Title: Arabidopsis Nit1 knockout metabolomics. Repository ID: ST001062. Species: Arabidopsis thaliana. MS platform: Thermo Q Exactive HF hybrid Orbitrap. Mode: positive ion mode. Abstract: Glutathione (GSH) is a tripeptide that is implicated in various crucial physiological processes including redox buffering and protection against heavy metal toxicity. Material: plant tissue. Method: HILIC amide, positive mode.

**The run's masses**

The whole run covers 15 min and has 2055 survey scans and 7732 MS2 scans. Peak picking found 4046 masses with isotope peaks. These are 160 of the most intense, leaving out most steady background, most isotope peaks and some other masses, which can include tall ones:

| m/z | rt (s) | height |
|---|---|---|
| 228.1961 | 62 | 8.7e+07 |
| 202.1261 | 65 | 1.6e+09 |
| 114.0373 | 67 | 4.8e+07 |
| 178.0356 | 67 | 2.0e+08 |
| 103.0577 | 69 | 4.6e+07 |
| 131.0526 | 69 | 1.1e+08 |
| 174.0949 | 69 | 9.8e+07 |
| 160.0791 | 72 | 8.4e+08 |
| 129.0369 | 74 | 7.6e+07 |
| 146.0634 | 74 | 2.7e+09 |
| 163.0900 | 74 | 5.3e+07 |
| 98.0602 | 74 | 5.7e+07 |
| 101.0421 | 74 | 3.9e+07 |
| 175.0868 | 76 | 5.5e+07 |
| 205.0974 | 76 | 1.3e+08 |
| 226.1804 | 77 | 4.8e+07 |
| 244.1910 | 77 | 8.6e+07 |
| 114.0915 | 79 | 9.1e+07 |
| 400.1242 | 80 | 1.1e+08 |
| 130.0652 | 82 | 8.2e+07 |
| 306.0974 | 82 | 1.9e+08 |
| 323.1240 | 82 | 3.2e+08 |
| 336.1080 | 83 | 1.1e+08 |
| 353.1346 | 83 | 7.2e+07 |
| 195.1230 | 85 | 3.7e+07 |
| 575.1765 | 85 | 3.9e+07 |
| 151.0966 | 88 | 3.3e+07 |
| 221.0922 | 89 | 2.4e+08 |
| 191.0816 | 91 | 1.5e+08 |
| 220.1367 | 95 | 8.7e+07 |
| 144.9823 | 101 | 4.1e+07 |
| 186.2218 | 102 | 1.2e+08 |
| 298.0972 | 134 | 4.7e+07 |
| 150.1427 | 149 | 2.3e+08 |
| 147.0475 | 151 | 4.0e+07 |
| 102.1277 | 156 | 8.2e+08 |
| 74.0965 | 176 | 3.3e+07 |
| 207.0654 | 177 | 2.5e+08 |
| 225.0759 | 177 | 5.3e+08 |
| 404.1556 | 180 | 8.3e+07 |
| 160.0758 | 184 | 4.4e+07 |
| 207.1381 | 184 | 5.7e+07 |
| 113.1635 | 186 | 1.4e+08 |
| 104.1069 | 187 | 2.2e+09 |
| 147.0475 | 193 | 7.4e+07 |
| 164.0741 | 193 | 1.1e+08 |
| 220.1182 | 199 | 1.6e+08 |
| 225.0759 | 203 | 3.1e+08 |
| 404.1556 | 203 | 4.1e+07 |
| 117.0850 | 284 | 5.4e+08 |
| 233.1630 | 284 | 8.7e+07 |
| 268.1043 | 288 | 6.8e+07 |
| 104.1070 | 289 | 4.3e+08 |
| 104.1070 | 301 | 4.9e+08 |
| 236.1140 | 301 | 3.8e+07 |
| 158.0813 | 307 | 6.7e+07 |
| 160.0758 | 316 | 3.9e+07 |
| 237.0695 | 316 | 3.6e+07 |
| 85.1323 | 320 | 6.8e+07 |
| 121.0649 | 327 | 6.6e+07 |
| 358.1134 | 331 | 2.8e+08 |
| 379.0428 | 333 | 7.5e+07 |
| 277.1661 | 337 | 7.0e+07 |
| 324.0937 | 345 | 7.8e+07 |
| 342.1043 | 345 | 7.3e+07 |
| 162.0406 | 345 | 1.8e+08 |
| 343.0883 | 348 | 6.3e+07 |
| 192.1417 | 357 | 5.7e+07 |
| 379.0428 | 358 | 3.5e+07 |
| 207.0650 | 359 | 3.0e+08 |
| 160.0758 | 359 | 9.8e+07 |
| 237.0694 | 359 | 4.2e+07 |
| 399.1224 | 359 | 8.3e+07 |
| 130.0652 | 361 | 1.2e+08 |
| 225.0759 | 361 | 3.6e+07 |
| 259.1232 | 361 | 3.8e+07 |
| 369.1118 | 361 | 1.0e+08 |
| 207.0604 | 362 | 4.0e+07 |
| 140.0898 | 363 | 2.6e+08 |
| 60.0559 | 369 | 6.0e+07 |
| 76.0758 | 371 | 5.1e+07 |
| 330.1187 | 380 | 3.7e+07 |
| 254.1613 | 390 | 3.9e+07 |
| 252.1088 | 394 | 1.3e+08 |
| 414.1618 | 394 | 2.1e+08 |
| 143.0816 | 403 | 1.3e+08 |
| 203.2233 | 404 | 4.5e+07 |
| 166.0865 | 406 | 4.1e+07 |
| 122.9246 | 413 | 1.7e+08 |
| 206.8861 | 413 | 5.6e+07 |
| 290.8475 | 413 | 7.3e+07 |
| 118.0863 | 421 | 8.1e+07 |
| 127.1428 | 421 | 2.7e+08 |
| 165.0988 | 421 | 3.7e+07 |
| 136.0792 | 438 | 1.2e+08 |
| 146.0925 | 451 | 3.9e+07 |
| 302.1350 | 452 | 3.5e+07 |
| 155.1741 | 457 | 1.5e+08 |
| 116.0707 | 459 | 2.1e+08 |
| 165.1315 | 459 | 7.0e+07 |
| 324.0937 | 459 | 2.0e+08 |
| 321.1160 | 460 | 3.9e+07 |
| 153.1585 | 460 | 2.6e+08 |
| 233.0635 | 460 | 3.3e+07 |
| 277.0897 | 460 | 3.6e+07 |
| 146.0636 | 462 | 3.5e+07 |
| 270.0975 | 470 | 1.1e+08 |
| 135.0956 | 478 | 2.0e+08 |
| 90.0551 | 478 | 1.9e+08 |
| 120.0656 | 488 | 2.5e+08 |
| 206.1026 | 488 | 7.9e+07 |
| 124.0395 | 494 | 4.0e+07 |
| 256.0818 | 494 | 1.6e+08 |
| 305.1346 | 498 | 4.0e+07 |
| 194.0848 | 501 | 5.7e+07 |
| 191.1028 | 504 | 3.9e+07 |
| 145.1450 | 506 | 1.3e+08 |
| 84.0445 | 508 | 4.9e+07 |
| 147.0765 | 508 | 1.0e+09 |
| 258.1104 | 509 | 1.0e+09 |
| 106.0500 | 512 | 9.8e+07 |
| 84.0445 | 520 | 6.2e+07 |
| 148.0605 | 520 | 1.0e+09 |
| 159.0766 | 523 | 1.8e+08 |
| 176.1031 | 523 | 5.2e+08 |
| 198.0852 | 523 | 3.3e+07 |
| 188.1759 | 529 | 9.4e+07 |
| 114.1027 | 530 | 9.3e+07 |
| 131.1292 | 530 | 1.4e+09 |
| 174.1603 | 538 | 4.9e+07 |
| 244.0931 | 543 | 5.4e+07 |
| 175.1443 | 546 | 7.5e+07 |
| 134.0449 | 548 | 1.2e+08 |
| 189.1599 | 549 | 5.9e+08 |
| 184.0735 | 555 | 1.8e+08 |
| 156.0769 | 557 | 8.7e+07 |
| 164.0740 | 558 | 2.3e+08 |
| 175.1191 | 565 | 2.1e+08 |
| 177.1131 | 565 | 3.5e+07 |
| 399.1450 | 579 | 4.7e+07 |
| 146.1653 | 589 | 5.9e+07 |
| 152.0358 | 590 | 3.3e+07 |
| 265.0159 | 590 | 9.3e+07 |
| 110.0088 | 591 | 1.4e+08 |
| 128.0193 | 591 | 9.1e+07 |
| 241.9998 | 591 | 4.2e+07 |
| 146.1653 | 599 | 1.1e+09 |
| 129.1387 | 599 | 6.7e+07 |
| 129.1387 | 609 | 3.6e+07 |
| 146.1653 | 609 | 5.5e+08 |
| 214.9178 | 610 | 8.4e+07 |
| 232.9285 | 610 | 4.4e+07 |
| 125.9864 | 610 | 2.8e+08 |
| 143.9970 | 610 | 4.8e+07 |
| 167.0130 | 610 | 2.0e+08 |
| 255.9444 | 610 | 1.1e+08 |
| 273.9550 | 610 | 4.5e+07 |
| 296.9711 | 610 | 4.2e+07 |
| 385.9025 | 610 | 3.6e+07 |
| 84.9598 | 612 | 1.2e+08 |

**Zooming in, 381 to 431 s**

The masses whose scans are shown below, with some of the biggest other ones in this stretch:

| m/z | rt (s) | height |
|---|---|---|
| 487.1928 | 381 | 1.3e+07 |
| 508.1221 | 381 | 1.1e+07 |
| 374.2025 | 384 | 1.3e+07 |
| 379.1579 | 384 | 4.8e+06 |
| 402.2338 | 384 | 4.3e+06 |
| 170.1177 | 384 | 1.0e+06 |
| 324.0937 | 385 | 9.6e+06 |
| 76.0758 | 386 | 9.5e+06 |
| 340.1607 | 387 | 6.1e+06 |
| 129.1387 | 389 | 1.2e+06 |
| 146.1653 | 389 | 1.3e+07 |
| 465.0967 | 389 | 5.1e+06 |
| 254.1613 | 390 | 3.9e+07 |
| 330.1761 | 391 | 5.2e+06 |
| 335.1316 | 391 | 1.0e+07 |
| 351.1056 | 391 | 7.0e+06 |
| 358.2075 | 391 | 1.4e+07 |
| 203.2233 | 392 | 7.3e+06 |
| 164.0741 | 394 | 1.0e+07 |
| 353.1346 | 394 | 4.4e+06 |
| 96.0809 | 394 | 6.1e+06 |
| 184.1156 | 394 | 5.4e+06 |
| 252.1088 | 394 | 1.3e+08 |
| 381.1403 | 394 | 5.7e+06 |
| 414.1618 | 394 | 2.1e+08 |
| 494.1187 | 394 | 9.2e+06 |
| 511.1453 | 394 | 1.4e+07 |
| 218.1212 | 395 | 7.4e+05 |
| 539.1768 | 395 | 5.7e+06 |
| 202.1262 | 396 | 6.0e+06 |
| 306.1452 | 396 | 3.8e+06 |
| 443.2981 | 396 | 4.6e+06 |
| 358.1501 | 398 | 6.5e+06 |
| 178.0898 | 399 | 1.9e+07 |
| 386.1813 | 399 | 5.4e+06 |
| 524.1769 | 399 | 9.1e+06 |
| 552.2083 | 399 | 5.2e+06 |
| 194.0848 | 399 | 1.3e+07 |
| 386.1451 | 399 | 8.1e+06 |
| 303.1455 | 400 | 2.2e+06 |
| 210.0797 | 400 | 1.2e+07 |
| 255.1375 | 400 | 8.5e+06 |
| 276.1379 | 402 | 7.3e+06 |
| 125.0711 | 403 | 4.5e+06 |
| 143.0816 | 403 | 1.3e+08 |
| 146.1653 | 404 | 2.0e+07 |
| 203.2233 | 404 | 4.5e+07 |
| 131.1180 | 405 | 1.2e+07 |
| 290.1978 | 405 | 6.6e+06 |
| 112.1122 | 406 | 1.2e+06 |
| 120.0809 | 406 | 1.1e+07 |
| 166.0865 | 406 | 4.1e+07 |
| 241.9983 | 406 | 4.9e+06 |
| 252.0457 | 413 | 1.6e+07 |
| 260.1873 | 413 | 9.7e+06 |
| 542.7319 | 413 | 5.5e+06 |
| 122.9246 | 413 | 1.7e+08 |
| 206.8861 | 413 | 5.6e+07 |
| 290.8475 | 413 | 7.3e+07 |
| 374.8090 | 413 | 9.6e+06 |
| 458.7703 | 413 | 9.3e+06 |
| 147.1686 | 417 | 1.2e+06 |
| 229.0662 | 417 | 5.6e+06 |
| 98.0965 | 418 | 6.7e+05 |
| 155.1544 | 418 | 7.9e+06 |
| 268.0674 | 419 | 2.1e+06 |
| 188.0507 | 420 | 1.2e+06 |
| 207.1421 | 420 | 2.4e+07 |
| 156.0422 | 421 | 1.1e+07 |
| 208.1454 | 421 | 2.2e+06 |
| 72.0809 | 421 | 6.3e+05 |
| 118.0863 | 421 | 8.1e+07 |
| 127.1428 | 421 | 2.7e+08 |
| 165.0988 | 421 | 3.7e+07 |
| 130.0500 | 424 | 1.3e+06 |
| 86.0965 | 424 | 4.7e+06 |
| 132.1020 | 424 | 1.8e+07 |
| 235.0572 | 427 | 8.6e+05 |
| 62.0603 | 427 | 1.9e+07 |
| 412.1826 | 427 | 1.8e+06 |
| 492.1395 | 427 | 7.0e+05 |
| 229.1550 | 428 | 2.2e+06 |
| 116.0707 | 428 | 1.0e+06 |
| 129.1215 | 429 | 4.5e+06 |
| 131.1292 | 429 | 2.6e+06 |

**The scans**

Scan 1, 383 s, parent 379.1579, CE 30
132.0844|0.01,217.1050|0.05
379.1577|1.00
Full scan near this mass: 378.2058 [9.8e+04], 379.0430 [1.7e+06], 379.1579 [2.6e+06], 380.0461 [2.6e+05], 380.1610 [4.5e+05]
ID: Ion formula C14H28NaO10+; adduct and structure open.
Annotated peaks: 379.1577 C14H28NaO10+ (precursor); 217.1050 C8H18NaO5+

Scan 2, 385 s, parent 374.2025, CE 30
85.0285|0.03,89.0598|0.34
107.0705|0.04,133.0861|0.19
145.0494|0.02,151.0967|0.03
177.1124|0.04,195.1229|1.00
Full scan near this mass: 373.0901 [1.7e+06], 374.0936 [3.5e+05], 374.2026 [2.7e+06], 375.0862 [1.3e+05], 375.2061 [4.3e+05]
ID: [M+NH4]+ of C14H28O10; a weak lead is OCCOCCOCCOCCOC1OC(CO)C(O)C(O)C1O or something close to it. Class: Organooxygen compounds.
Annotated peaks: 195.1229 C8H19O5+; 133.0861 C6H13O3+; 107.0705 C4H11O3+; 89.0598 C4H9O2+

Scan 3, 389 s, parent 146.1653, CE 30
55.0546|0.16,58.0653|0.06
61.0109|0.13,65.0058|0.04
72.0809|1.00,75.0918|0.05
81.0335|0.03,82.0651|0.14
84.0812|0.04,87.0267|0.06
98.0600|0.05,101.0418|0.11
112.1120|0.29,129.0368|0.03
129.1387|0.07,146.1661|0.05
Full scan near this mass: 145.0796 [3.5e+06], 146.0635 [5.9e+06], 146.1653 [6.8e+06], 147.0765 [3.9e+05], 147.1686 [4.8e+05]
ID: [M+H]+, C7H19N3, NCCCCNCCCN, spermidine [level 2]. (Organic nitrogen compounds > Organonitrogen compounds).
Annotated peaks: 146.1661 C7H20N3+ (precursor); 129.1387 C7H17N2+ (loss of NH3); 75.0918 C3H11N2+ (loss of C4H9N); 72.0809 C4H10N+ (piece *CCCCN); 58.0653 C3H8N+ (loss of C4H12N2); 55.0546 C4H7+

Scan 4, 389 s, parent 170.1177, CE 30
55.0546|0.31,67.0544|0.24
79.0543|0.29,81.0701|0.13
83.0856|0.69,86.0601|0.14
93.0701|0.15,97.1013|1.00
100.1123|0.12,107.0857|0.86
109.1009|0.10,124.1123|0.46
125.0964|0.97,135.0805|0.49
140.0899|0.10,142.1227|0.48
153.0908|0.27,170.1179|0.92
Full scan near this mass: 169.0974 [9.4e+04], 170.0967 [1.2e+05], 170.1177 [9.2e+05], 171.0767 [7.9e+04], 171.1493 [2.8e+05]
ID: Ion formula C9H16NO2+; adduct and structure open.
Annotated peaks: 170.1179 C9H16NO2+ (precursor); 153.0908 C9H13O2+ (loss of NH3); 142.1227 C8H16NO+ (loss of CO); 135.0805 C9H11O+ (loss of H2O + NH3); 125.0964 C8H13O+ (loss of CH3NO); 124.1123 C8H14N+ (loss of CH2O2); 109.1009 C8H13+ (loss of CH3NO2); 107.0857 C8H11+ (loss of CH5NO2); 100.1123 C6H14N+ (loss of C3H2O2); 97.1013 C7H13+ (loss of C2H3NO2); 93.0701 C7H9+ (loss of C2H7NO2); 86.0601 C4H8NO+ (loss of C5H8O); 83.0856 C6H11+ (loss of C3H5NO2); 81.0701 C6H9+ (loss of C3H7NO2); 79.0543 C6H7+ (loss of C3H9NO2); 67.0544 C5H7+; 55.0546 C4H7+

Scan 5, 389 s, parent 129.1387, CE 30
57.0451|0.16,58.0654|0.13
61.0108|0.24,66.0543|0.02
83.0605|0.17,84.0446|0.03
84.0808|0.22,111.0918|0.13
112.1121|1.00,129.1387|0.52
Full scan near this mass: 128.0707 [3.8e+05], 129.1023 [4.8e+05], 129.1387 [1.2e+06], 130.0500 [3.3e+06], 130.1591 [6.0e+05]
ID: Ion formula C7H17N2+; adduct and structure open. Class: Organonitrogen compounds. Possibly formed in the source.
Annotated peaks: 129.1387 C7H17N2+ (precursor); 112.1121 C7H14N+ (loss of NH3); 84.0808 C5H10N+ (loss of C2H7N); 58.0654 C3H8N+ (loss of C4H9N); 57.0451 C2H5N2+ (loss of C5H12)

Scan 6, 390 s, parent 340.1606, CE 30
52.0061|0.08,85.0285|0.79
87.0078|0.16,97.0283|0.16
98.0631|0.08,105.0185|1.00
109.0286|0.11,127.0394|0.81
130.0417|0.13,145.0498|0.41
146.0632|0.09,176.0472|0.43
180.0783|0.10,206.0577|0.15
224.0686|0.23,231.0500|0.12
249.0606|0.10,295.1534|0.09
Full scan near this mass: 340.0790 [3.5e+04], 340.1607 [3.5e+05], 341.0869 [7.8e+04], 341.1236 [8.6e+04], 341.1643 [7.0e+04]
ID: C13H26NO9+; most likely C13H22O9 as [M+NH4]+. No structure assigned.
Annotated peaks: 224.0686 C11H12O5+•; 206.0577 C11H10O4+•; 176.0472 C10H8O3+•; 145.0498 C6H9O4+; 130.0417 C9H6O+•; 127.0394 C6H7O3+; 109.0286 C6H5O2+; 105.0185 C3H5O4+; 97.0283 C5H5O2+; 87.0078 C3H3O3+; 85.0285 C4H5O2+
Ranked candidates for C13H22O9 [M+NH4]+: 0.08 CCCCOC1OC(COC(=O)CC(=O)O)C(O)C(O)C1O (in silico); 0.04 CCC(C)OC1OC(COC(=O)CC(=O)O)C(O)C(O)C1O (in silico); 0.03 CC(C)COC1OC(COC(=O)CC(=O)O)C(O)C(O)C1O (in silico); 0.85 not listed

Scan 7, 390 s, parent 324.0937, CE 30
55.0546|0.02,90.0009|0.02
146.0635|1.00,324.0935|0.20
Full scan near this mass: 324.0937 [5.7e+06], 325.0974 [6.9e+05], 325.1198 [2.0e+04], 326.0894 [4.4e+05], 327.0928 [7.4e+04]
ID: Ion formula C12H22NO5S2+; adduct and structure open. Class: Organooxygen compounds.
Annotated peaks: 324.0935 C12H22NO5S2+ (precursor); 146.0635 C6H12NOS+

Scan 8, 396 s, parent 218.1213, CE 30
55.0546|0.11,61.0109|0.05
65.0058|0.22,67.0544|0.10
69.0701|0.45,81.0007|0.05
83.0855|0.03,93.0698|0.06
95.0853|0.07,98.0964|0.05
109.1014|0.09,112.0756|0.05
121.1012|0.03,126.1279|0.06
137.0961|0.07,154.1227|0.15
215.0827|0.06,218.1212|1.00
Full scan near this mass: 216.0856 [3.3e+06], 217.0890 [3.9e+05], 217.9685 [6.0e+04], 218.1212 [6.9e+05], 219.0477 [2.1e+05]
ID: Tentative composition C10H20NO2S+.
Annotated peaks: 218.1212 C10H20NO2S+ (precursor); 154.1227 C9H16NO+ (loss of CH4OS); 137.0961 C9H13O+; 126.1279 C8H16N+ (loss of C2H4O2S); 121.1012 C9H13+; 112.0756 C6H10NO+; 109.1014 C8H13+; 98.0964 C6H12N+; 95.0853 C7H11+; 93.0698 C7H9+; 83.0855 C6H11+; 81.0007 CH5O2S+; 69.0701 C5H9+; 67.0544 C5H7+; 65.0058 CH5OS+; 61.0109 C2H5S+; 55.0546 C4H7+

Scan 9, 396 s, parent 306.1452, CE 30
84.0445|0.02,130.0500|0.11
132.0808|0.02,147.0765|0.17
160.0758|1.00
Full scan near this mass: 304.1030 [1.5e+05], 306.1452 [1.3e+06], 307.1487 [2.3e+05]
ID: C15H20N3O4+; most likely C15H19N3O4 as [M+H]+. No structure assigned. Class: Carboxylic acids and derivatives.
Annotated peaks: 160.0758 C10H10NO+; 147.0765 C5H11N2O3+; 130.0500 C5H8NO3+
Ranked candidates for C15H19N3O4 [M+H]+: 0.10 NC(=O)CCC(NCCc1c[nH]c2ccc(O)cc12)C(=O)O; 0.07 NC(CCC(=O)NCCc1c[nH]c2ccc(O)cc12)C(=O)O; 0.83 not listed

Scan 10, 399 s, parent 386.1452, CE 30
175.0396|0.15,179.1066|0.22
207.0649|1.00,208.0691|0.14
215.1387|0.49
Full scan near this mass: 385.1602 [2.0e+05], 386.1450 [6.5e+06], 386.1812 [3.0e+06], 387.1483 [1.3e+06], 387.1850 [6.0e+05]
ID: Ion formula C17H24NO9+; adduct and structure open.
Annotated peaks: 207.0649 C11H11O4+; 179.1066 C11H15O2+; 175.0396 C10H7O3+

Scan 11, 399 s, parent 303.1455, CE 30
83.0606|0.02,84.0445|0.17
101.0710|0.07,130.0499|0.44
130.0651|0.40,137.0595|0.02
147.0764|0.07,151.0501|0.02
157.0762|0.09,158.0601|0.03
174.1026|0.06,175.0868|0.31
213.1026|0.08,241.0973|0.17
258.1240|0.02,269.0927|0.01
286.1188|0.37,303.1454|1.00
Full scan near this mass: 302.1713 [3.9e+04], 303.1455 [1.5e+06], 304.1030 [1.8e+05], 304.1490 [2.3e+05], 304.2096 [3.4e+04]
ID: Ion formula C15H19N4O3+; adduct and structure open. Class: Carboxylic acids and derivatives.
Annotated peaks: 303.1454 C15H19N4O3+ (precursor); 286.1188 C15H16N3O3+ (loss of NH3); 241.0973 C14H13N2O2+ (loss of CH6N2O); 213.1026 C13H13N2O+ (loss of C2H6N2O2); 175.0868 C10H11N2O+; 174.1026 C10H12N3+; 158.0601 C10H8NO+; 157.0762 C10H9N2+; 147.0764 C5H11N2O3+; 137.0595 C8H9O2+; 130.0651 C9H8N+; 130.0499 C5H8NO3+; 101.0710 C4H9N2O+; 84.0445 C4H6NO+; 83.0606 C4H7N2+

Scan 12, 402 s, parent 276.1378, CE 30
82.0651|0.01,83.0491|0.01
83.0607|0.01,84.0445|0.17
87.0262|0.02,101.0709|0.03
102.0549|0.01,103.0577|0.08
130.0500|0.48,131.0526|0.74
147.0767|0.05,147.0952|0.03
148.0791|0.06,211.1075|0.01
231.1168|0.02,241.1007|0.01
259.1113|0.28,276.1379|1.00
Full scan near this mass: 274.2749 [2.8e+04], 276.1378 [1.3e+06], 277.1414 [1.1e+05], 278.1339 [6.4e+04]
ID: Tentative composition C11H22N3O3S+.
Annotated peaks: 276.1379 C11H22N3O3S+ (precursor); 259.1113 C11H19N2O3S+ (loss of NH3); 148.0791 C6H14NOS+; 147.0767 C5H11N2O3+; 131.0526 C6H11OS+; 130.0500 C5H8NO3+; 103.0577 C5H11S+; 101.0709 C4H9N2O+; 84.0445 C4H6NO+

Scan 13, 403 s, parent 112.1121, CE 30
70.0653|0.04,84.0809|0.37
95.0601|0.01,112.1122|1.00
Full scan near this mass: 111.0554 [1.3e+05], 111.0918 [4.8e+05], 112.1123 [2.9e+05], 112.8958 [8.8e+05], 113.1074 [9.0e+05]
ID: Ion formula C7H14N+; adduct and structure open. Possibly formed in the source.
Annotated peaks: 112.1122 C7H14N+ (precursor); 84.0809 C5H10N+ (loss of C2H4); 70.0653 C4H8N+ (loss of C3H6)

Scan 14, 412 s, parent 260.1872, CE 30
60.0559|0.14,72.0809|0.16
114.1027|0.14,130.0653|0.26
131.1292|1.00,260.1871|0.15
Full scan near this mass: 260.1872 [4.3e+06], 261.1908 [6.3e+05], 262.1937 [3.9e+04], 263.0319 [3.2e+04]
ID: C14H22N5+; most likely C14H21N5 as [M+H]+. No structure assigned. Class: Indoles and derivatives.
Annotated peaks: 260.1871 C14H22N5+ (precursor); 131.1292 C5H15N4+; 130.0653 C9H8N+; 114.1027 C5H12N3+; 72.0809 C4H10N+
Ranked candidates for C14H21N5 [M+H]+: 0.46 N=C(N)NCCCCNCc1c[nH]c2ccccc12; 0.08 N=C(NCCCCN)NCc1c[nH]c2ccccc12; 0.03 N=C(N)N(CCCCN)Cc1c[nH]c2ccccc12 (in silico); 0.43 not listed

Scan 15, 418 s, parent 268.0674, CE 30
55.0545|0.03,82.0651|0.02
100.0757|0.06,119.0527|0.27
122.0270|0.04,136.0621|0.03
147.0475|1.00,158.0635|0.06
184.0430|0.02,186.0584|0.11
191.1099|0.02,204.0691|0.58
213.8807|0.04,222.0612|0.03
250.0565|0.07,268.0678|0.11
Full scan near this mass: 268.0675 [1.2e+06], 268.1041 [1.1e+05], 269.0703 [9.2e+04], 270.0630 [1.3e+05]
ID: C9H18NO4S2+; most likely C9H17NO4S2 as [M+H]+. No structure assigned. Class: Carboxylic acids and derivatives.
Annotated peaks: 268.0678 C9H18NO4S2+ (precursor); 250.0565 C9H16NO3S2+ (loss of H2O); 204.0691 C8H14NO3S+ (loss of CH4OS); 186.0584 C8H12NO2S+; 158.0635 C7H12NOS+; 147.0475 C6H11O2S+; 119.0527 C5H11OS+; 100.0757 C5H10NO+

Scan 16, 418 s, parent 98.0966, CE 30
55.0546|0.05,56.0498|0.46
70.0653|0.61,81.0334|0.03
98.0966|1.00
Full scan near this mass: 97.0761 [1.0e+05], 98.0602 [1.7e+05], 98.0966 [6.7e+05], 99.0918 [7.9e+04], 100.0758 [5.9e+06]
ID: Ion formula C6H12N+; adduct and structure open.
Annotated peaks: 98.0966 C6H12N+ (precursor); 70.0653 C4H8N+ (loss of C2H4); 56.0498 C3H6N+ (loss of C3H6); 55.0546 C4H7+ (loss of C2H5N)

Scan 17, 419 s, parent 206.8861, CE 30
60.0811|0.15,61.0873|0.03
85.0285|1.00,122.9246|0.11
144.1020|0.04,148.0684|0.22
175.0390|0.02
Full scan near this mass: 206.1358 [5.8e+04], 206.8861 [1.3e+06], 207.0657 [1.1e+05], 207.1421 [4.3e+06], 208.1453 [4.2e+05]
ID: Likely inorganic or metal-containing ion. This scan alone may not settle the call. The spectrum may be mixed.

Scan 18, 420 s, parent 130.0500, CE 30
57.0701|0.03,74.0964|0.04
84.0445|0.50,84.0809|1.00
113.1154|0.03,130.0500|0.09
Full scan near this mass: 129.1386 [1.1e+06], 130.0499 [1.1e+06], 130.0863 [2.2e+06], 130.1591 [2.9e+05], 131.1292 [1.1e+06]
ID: C5H8NO3+; most likely C5H7NO3 as [M+H]+. No structure assigned. The spectrum may be mixed.

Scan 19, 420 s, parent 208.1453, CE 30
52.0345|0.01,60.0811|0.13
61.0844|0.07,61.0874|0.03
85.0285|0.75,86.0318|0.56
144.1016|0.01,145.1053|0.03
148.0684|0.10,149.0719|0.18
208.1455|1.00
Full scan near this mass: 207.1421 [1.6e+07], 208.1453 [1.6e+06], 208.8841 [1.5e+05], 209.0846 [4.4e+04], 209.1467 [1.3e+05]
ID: Losses from the precursor: C3H9N to 149.0719. Fragments with one fitting formula: 60.0811 C3H10N+. Formula: undetermined. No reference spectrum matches.

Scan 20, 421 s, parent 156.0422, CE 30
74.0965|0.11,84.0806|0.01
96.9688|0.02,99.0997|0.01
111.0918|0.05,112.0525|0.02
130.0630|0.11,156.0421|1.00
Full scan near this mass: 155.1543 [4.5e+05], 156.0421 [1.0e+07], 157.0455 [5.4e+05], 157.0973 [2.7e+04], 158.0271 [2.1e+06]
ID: Losses from the precursor: CO2 to 112.0525, C3H9N to 96.9688. Formula: undetermined. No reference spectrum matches.

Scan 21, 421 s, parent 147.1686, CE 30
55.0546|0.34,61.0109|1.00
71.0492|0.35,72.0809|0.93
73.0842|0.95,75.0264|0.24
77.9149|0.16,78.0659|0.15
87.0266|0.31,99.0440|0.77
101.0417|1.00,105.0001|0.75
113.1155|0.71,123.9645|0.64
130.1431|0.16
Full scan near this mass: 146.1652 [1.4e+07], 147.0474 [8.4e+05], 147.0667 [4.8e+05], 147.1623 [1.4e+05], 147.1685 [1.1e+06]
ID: Ion formula C7H20N3+; adduct and structure open. What was isolated is the M+1 isotope of that ion. The spectrum may be mixed.

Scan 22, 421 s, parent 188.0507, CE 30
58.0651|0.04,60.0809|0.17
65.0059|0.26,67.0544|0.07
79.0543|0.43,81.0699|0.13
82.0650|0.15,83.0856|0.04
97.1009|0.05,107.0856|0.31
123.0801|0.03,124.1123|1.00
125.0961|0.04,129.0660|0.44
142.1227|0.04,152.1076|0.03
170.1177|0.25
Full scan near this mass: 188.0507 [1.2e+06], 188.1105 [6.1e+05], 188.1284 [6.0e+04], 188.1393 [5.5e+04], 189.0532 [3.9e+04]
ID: Ion formula C6H15KNOS+; adduct and structure open. Another ion of the same compound would help confirm this.

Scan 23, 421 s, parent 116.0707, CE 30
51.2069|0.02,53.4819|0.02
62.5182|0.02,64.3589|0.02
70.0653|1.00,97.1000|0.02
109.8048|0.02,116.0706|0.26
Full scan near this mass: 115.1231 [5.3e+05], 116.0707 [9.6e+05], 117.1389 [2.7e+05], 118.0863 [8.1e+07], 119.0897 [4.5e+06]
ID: C5H10NO2+; most likely C5H9NO2 as [M+H]+. No structure assigned. Class: Carboxylic acids and derivatives. This scan alone may not settle the call.
Annotated peaks: 116.0706 C5H10NO2+ (precursor); 70.0653 C4H8N+ (loss of CH2O2)
Ranked candidates for C5H9NO2 [M+H]+: 0.37 Proline, O=C(O)C1CCCN1; 0.63 not listed

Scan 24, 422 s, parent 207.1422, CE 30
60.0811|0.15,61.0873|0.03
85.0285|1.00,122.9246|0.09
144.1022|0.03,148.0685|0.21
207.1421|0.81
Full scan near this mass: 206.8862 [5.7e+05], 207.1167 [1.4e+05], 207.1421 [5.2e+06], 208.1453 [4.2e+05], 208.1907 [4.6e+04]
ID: Losses from the precursor: C3H9N to 148.0685. Formula: undetermined. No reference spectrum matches.

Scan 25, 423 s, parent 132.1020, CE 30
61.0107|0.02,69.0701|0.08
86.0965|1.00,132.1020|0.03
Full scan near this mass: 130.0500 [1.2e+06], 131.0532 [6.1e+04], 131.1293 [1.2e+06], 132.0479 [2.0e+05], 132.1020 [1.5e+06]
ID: C6H14NO2+; most likely C6H13NO2 as [M+H]+. No structure assigned. Class: Carboxylic acids and derivatives.
Annotated peaks: 132.1020 C6H14NO2+ (precursor); 86.0965 C5H12N+ (loss of CH2O2); 69.0701 C5H9+ (loss of CH5NO2)
Ranked candidates for C6H13NO2 [M+H]+: 0.36 Leucine, CC(C)CC(N)C(=O)O; 0.07 Isoleucine, CCC(C)C(N)C(=O)O; 0.57 not listed

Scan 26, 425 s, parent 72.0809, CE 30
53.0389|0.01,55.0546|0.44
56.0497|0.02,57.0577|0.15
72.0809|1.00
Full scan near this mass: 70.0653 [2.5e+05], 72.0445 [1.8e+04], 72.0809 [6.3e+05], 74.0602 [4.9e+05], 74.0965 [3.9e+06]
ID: Ion formula C4H10N+; adduct and structure open. Possibly formed in the source.
Annotated peaks: 72.0809 C4H10N+ (precursor); 56.0497 C3H6N+ (loss of CH4); 55.0546 C4H7+ (loss of NH3)

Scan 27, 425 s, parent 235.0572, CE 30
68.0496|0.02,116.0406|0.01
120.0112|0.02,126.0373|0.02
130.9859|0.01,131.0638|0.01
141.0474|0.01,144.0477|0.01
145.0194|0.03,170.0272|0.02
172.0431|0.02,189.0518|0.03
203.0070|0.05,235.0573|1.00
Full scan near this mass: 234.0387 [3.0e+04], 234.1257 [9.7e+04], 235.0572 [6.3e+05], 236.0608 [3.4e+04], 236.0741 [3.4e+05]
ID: Formula only (level 4): C8H14N2O2S2, [M+H]+.
Annotated peaks: 235.0573 C8H15N2O2S2+ (precursor); 203.0070 C7H9NO2S2+•; 189.0518 C7H13N2S2+ (loss of CH2O2); 172.0431 C7H10NO2S+ (loss of CH5NS); 170.0272 C7H8NO2S+; 144.0477 C6H10NOS+ (loss of C2H5NOS); 141.0474 C6H9N2S+ (loss of C2H6O2S); 131.0638 C5H11N2S+; 126.0373 C6H8NS+; 120.0112 C3H6NO2S+; 68.0496 C4H6N+

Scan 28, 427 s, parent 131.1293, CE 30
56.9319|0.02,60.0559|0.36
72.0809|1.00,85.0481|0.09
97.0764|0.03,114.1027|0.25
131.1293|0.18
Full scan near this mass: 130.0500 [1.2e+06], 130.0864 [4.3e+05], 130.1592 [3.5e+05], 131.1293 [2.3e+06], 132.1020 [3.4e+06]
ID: Ion formula C5H15N4+; adduct and structure open. Class: Organonitrogen compounds.
Annotated peaks: 131.1293 C5H15N4+ (precursor); 114.1027 C5H12N3+ (loss of NH3); 72.0809 C4H10N+ (loss of CH5N3)

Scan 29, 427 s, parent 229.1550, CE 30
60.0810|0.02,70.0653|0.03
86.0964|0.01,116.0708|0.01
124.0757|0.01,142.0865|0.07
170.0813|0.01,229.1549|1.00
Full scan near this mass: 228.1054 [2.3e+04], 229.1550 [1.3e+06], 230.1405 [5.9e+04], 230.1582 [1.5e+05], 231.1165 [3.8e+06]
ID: [M]+ of C11H21N2O3; best candidate, uncertain: Tmap, CC(C(=O)N1CCCC1C(=O)[O-])[N+](C)(C)C. Class: Carboxylic acids and derivatives.
Annotated peaks: 229.1549 C11H21N2O3+ (precursor); 170.0813 C8H12NO3+ (loss of C3H9N); 142.0865 C7H12NO2+ (loss of C4H9NO); 124.0757 C7H10NO+; 116.0708 C5H10NO2+; 86.0964 C5H12N+; 70.0653 C4H8N+; 60.0810 C3H10N+
Ranked candidates for C11H20N2O3 [M]+: 0.69 Tmap, CC(C(=O)N1CCCC1C(=O)[O-])[N+](C)(C)C; 0.31 not listed

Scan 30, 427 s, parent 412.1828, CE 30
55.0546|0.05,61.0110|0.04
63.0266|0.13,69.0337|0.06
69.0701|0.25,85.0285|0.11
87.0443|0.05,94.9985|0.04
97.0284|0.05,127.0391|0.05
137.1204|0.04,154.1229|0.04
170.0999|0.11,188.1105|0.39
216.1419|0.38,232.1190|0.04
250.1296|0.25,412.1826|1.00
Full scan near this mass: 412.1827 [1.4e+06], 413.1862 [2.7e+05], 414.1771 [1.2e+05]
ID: C17H34NO6S2+; most likely C17H33NO6S2 as [M+H]+. No structure assigned.
Annotated peaks: 412.1826 C17H34NO6S2+ (precursor); 250.1296 C11H24NOS2+; 232.1190 C11H22NS2+; 216.1419 C11H22NOS+; 188.1105 C9H18NOS+; 170.0999 C9H16NS+; 154.1229 C9H16NO+; 127.0391 C6H7O3+; 97.0284 C5H5O2+; 87.0443 C4H7O2+; 85.0285 C4H5O2+; 69.0701 C5H9+; 69.0337 C4H5O+; 63.0266 C2H7S+; 61.0110 C2H5S+; 55.0546 C4H7+
Ranked candidates for C17H33NO6S2 [M+H]+: 0.13 CCSCCCCCCCCC(=NO)SC1OC(CO)C(O)C(O)C1O (in silico); 0.87 not listed

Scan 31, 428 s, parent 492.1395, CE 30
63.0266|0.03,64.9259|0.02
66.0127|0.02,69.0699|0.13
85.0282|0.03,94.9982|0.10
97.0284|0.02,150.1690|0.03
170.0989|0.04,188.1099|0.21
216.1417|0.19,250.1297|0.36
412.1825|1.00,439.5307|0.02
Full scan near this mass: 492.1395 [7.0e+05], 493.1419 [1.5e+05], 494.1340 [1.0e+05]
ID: C17H34NO9S3+; most likely C17H33NO9S3 as [M+H]+. No structure assigned. Class: Organooxygen compounds.
Annotated peaks: 412.1825 C17H34NO6S2+ (loss of SO3); 216.1417 C11H22NOS+; 188.1099 C9H18NOS+; 69.0699 C5H9+

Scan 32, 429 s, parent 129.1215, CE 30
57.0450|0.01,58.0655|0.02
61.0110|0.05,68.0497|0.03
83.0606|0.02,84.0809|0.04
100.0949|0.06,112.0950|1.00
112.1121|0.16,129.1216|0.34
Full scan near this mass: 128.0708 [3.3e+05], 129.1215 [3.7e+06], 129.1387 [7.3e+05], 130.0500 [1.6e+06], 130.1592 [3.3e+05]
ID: Losses from the precursor: NH3 to 112.0950. Formula: undetermined. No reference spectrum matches.

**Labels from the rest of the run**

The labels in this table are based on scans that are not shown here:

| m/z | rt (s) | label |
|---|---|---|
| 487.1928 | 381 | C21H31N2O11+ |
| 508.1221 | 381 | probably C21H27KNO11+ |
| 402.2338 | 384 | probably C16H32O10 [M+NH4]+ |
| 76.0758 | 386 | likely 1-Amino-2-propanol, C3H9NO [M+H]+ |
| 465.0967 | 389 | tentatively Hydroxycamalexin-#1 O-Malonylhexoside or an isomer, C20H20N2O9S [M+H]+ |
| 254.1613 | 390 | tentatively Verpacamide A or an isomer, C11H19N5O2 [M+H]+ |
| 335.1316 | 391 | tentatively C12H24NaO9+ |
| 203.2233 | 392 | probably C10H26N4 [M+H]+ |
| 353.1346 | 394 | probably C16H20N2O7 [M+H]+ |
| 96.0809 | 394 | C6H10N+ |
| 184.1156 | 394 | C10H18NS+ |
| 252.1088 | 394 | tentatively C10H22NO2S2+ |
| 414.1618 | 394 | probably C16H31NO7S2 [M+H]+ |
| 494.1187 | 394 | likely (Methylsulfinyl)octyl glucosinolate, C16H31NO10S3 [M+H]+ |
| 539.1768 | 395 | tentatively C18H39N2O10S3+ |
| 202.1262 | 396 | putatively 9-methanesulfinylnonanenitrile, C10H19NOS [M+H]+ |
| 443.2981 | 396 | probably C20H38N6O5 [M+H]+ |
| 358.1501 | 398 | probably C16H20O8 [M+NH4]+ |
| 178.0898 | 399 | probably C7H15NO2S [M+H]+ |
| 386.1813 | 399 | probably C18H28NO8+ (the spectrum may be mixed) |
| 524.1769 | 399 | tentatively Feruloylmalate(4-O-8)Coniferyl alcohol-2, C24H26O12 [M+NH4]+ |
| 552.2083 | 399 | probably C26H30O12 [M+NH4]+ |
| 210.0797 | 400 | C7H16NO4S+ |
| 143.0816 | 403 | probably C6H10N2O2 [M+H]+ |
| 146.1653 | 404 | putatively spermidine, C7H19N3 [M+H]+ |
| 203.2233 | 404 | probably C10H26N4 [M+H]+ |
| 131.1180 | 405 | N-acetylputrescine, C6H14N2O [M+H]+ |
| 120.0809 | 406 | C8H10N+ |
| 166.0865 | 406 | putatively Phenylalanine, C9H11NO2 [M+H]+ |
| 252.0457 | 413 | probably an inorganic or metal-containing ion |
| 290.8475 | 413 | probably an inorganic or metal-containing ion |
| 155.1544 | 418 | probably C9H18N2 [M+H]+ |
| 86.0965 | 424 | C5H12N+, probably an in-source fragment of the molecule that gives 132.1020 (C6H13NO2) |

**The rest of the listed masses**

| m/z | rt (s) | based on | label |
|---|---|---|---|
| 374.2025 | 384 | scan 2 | tentatively OCCOCCOCCOCCOC1OC(CO)C(O)C(O)C1O or an isomer, C14H28O10 [M+NH4]+, usually a lab contaminant |
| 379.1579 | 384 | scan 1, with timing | probably [M+Na]+ of the molecule that gives 374.2025 (tentatively OCCOCCOCCOCCOC1OC(CO)C(O)C(O)C1O or an isomer), usually a lab contaminant |
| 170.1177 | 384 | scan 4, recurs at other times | C9H16NO2+ (perhaps background, or a peak's tail) |
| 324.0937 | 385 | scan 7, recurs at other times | C12H22NO5S2+ (perhaps background, or a peak's tail) |
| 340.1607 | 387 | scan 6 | probably C13H22O9 [M+NH4]+ |
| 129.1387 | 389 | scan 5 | C7H17N2+ |
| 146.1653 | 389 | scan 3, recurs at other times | putatively spermidine, C7H19N3 [M+H]+ (perhaps background, or a peak's tail) |
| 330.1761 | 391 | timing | probably [M+NH4]+ of the molecule that gives 335.1316 (tentatively C12H24O9) |
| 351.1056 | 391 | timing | probably [M+K]+ of the molecule that gives 335.1316 (tentatively C12H24O9) |
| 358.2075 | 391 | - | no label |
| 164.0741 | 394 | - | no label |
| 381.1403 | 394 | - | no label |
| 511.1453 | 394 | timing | probably [M+NH4]+ of the molecule that gives 494.1187 (likely (Methylsulfinyl)octyl glucosinolate) |
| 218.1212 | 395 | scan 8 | tentatively C10H20NO2S+ |
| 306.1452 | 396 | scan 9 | probably C15H19N3O4 [M+H]+ |
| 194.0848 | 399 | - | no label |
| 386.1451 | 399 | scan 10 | C17H24NO9+ |
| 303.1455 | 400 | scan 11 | C15H19N4O3+ |
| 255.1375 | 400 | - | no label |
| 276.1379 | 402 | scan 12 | tentatively C11H22N3O3S+ |
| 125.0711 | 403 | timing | probably [M+H-H2O]+ of the molecule that gives 143.0816 (C6H10N2O2) |
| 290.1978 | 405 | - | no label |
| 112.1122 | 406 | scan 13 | C7H14N+ |
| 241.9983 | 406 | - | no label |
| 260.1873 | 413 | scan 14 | probably C14H21N5 [M+H]+ |
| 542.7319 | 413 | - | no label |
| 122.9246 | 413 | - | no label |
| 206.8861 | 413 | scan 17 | probably an inorganic or metal-containing ion |
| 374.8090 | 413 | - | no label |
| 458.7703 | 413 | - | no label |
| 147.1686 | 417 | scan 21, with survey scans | probably an isotope peak of 146.1653 |
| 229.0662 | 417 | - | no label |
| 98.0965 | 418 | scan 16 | C6H12N+ |
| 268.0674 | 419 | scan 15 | probably C9H17NO4S2 [M+H]+ |
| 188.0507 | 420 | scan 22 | probably C6H15KNOS+ |
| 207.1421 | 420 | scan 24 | no label |
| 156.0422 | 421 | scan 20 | no label |
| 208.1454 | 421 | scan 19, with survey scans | probably an isotope peak of 207.1421 |
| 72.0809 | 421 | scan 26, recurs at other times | C4H10N+ (perhaps background, or a peak's tail) |
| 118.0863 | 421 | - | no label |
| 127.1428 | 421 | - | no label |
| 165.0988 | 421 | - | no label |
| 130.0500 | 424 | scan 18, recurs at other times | probably C5H7NO3 [M+H]+ (the spectrum may be mixed) (perhaps background, or a peak's tail) |
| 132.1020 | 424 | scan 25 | probably C6H13NO2 [M+H]+ |
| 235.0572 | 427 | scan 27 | probably C8H14N2O2S2 [M+H]+ |
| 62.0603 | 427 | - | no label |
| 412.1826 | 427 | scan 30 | probably C17H33NO6S2 [M+H]+ |
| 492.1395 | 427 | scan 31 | probably C17H33NO9S3 [M+H]+ |
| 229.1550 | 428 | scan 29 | tentatively Tmap, C11H21N2O3 [M]+ |
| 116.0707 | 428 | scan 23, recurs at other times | probably C5H9NO2 [M+H]+ (perhaps background, or a peak's tail) |
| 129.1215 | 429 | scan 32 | no label |
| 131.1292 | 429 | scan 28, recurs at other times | C5H15N4+ (perhaps background, or a peak's tail) |

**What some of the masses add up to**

- At 384 s, 2 masses probably come from one molecule, tentatively OCCOCCOCCOCCOC1OC(CO)C(O)C(O)C1O or an isomer (C14H28O10), usually a lab contaminant: 374.2025 [M+NH4]+ and 379.1579 [M+Na]+.
- At 391 s, 3 masses probably come from one molecule, C12H24O9: 335.1316 [M+Na]+, 330.1761 [M+NH4]+ and 351.1056 [M+K]+.
- At 394 s, 2 masses probably come from one molecule, likely (Methylsulfinyl)octyl glucosinolate (C16H31NO10S3): 494.1187 [M+H]+ and 511.1453 [M+NH4]+.
- At 403 s, 2 masses probably come from one molecule, C6H10N2O2: 143.0816 [M+H]+ and 125.0711 [M+H-H2O]+.
- At 424 s, 2 masses probably come from one molecule, C6H13NO2: 132.1020 [M+H]+ and 86.0965 fragment.